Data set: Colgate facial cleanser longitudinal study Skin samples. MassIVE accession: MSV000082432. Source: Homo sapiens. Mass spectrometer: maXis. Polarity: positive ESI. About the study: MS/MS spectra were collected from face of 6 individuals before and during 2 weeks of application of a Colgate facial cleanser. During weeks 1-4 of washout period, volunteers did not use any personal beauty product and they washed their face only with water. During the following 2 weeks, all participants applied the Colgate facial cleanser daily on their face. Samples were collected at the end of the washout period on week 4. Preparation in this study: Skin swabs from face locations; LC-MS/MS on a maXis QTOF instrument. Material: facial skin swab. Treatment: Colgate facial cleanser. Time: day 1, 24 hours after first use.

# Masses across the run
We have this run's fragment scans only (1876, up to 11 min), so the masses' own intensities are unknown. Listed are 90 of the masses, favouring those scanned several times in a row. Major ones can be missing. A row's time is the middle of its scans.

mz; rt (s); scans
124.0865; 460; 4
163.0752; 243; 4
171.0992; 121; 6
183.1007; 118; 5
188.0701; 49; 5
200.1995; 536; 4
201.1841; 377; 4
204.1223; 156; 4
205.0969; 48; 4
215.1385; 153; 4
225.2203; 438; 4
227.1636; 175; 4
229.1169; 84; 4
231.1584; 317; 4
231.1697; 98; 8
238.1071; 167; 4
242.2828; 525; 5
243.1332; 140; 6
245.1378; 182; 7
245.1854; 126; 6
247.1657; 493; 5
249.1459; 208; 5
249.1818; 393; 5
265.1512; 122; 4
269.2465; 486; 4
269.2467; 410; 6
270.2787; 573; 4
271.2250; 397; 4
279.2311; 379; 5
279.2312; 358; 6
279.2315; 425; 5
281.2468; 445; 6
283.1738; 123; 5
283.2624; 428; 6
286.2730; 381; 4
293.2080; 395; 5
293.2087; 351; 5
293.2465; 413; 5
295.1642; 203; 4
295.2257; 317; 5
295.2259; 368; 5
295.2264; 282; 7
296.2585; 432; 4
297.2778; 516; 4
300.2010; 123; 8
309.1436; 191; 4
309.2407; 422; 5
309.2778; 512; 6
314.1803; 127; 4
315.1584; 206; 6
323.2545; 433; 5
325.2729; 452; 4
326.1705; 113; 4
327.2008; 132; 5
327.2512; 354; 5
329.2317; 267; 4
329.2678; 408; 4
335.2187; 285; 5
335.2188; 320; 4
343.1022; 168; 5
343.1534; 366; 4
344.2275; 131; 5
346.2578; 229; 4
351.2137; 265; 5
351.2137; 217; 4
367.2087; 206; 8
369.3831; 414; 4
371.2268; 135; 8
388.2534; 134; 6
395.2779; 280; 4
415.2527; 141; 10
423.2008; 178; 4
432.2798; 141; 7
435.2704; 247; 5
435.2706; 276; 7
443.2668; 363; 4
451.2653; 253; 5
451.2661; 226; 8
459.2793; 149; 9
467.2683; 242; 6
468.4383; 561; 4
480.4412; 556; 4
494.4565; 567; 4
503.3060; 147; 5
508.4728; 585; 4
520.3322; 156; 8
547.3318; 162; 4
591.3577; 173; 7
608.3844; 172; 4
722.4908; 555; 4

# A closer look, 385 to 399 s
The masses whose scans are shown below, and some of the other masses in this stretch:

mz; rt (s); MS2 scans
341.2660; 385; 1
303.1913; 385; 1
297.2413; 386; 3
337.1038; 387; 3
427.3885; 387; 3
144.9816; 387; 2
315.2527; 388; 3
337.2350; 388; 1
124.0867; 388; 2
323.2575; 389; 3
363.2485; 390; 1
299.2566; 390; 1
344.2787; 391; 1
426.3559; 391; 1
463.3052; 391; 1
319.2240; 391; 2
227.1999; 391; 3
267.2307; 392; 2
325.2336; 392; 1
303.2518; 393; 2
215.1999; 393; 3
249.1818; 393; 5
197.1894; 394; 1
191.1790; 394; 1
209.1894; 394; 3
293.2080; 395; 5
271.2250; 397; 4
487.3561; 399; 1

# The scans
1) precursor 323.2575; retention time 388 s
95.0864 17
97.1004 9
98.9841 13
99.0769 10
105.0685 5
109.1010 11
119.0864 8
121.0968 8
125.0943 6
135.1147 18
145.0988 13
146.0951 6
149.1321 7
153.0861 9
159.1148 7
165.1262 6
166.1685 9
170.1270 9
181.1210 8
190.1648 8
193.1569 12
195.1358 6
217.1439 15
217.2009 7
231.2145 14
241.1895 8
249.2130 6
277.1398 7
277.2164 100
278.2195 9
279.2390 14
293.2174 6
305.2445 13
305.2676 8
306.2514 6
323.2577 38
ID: The ion is C20H35O3+.

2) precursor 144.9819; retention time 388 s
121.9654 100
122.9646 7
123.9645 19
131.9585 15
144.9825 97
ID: Likely inorganic or metal-containing ion.

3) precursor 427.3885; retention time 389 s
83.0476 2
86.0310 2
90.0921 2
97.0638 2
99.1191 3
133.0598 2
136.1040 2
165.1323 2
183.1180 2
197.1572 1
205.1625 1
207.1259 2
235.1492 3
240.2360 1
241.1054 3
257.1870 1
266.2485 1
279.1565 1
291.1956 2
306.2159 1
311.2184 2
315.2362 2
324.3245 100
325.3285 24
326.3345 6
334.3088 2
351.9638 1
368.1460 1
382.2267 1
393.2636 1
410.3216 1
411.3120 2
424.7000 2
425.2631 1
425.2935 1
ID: Tentatively carboxymethyl-dimethyl-[3-(octadecanoylamino)propyl]azanium, CCCCCCCCCCCCCCCCCC(=O)NCCC[N+](C)(C)CC(=O)[O-] or a related isomer (C25H50N2O3, [M+H]+).

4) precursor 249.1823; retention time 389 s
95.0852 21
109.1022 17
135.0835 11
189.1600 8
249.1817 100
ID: Ion formula probably C14H26NaO2+.
Candidates for C14H26O2 [M+Na]+, with the chance of each:
- delta-Tetradecalactone, CCCCCCCCCC1CCCC(=O)O1 (0.32)
- not listed (0.68)

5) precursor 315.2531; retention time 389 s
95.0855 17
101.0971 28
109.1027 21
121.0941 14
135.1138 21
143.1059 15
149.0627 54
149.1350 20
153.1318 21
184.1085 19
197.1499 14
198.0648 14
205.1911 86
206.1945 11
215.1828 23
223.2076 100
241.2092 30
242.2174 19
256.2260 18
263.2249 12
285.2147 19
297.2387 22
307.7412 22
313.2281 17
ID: Ion formula probably C18H35O4+. Some main peaks are unassigned, so the spectrum may be mixed.

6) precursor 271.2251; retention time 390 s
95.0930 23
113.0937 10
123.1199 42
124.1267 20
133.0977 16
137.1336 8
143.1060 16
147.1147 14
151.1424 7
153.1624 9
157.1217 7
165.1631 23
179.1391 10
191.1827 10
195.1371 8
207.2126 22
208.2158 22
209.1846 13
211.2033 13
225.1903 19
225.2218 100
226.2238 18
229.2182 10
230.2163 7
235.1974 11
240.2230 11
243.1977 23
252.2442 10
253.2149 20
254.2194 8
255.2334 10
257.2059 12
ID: The ion is C16H31O3+. This scan alone may not settle the call.

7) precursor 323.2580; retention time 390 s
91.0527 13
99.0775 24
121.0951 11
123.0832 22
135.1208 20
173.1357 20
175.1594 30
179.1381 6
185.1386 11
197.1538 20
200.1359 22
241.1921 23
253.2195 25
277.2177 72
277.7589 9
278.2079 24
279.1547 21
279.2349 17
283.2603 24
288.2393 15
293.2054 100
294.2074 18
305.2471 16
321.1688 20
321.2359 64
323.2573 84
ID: Ion formula probably C20H35O3+. This scan alone may not settle the call. Some main peaks are unassigned, so the spectrum may be mixed.

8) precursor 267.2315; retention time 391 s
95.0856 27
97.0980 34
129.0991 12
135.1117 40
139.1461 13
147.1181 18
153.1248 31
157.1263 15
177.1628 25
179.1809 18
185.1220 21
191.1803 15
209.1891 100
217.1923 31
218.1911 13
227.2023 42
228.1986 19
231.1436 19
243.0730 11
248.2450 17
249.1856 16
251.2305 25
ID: A weak lead: FA 16:2 methyl ester, C17H30O2, [M+H]+.

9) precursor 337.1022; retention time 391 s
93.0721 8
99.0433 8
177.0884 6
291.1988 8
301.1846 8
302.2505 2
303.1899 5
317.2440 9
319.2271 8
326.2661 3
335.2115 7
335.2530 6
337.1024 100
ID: Ion formula probably C18H18NaO5+. Another ion of the same compound would help confirm this.

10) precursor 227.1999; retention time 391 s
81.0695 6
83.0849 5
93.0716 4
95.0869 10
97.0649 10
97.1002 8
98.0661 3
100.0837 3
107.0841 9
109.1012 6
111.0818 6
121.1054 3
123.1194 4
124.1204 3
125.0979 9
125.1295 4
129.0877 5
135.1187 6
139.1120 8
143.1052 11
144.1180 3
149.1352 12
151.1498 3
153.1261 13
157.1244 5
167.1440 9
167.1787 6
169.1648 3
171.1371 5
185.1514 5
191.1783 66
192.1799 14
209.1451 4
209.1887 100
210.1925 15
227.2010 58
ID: Tentatively delta-Tetradecalactone, CCCCCCCCCC1CCCC(=O)O1 or a related isomer (C14H26O2, [M+H]+).
Candidates for C14H26O2 [M+H]+, with the chance of each:
- delta-Tetradecalactone, CCCCCCCCCC1CCCC(=O)O1 (0.36)
- gamma-Tetradecalactone, CCCCCCCCCCC1CCC(=O)O1 (0.07)
- 8-heptyloxocan-2-one, CCCCCCCC1CCCCCC(=O)O1 (0.04)
- not listed (0.53)

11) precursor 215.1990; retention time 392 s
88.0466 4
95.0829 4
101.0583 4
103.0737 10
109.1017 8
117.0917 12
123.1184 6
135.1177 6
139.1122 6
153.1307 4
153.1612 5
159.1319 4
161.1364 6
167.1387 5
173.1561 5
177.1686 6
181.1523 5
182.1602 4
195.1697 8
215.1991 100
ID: The ion is C13H27O2+. This scan alone may not settle the call.

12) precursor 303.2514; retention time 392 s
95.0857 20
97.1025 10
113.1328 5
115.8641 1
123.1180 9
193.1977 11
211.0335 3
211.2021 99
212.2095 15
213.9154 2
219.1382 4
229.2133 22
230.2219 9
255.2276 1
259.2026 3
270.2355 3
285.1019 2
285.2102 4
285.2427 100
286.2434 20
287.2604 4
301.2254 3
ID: The ion is C17H35O4+. This scan alone may not settle the call. Some main peaks are unassigned, so the spectrum may be mixed.

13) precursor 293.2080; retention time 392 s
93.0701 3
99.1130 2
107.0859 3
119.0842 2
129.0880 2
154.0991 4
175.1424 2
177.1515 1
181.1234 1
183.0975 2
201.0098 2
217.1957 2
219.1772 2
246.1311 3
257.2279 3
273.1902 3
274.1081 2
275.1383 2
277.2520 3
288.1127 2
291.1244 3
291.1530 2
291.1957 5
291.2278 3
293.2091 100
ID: Ion formula probably C16H30NaO3+. Another ion of the same compound would help confirm this.

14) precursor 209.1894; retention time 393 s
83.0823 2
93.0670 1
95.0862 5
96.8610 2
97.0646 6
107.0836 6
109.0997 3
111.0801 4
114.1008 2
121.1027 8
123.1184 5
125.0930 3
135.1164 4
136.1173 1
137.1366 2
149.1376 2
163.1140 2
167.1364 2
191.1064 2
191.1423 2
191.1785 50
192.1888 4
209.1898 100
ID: Comes out with scan 10, and together they fit one molecule, C14H26O2, as [M+H]+ there and [M+H-H2O]+ here. So this ion is probably C14H25O+.

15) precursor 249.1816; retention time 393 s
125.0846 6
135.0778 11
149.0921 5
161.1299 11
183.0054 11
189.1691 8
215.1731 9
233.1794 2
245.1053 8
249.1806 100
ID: Elutes with scan 10, and the two masses fit one molecule, C14H26O2, as [M+H]+ there and [M+Na]+ here. The ion is then C14H26NaO2+.

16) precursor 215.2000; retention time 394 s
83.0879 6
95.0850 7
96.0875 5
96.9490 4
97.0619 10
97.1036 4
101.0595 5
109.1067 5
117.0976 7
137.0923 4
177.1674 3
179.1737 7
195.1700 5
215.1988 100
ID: The ion is C13H27O2+. This scan alone may not settle the call.

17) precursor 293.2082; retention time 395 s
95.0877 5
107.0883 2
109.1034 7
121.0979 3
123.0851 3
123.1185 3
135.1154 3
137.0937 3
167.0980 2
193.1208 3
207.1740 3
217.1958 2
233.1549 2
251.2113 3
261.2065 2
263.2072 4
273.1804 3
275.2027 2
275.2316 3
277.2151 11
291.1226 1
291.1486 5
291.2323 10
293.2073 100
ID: The ion is C16H30NaO3+. Another ion of the same compound would help confirm this.

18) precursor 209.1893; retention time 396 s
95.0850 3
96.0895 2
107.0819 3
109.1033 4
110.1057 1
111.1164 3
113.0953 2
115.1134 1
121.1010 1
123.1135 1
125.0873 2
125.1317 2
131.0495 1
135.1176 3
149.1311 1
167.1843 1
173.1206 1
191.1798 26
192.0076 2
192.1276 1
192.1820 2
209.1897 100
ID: Appears at about the same time as scan 10, and the two masses fit one molecule, C14H26O2, as [M+H]+ there and [M+H-H2O]+ here. So this ion is probably C14H25O+.

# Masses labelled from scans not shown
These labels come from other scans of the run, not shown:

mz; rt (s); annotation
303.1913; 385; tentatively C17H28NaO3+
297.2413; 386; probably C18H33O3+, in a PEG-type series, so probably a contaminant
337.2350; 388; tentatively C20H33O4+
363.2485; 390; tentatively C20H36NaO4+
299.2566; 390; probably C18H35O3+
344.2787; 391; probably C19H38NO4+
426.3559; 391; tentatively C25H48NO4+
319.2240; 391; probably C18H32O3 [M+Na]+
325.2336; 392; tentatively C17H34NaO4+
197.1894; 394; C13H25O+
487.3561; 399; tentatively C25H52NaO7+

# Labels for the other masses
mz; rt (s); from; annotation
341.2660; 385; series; probably an ethoxylated polymer, in a series 44.026 Da apart in neutral mass
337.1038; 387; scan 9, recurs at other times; tentatively C18H18NaO5+ (perhaps background, or a peak's tail)
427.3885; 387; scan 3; tentatively carboxymethyl-dimethyl-[3-(octadecanoylamino)propyl]azanium or an isomer, C25H50N2O3 [M+H]+, usually a lab contaminant
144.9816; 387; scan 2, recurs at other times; probably an inorganic or metal-containing ion (perhaps background, or a peak's tail)
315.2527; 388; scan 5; tentatively C18H35O4+ (the spectrum may be mixed)
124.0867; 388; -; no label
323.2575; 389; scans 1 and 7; probably C20H35O3+
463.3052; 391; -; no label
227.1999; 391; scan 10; tentatively delta-Tetradecalactone or an isomer, C14H26O2 [M+H]+
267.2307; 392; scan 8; tentatively FA 16:2 methyl ester, C17H30O2 [M+H]+
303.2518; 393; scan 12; probably C17H35O4+ (the spectrum may be mixed)
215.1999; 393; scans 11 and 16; probably C13H27O2+
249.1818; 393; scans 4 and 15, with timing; probably [M+Na]+ of the molecule that gives 227.1999 (tentatively delta-Tetradecalactone or an isomer)
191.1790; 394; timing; probably [M+H-2H2O]+ of the molecule that gives 227.1999 (tentatively delta-Tetradecalactone or an isomer)
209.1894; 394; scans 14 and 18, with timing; probably [M+H-H2O]+ of the molecule that gives 227.1999 (tentatively delta-Tetradecalactone or an isomer)
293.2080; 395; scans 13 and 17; tentatively C16H30NaO3+
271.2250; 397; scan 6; probably C16H31O3+

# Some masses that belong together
- At 391 s, 4 masses probably come from one molecule, tentatively delta-Tetradecalactone or an isomer (C14H26O2): 227.1999 [M+H]+, 249.1818 [M+Na]+, 209.1894 [M+H-H2O]+ and 191.1790 [M+H-2H2O]+.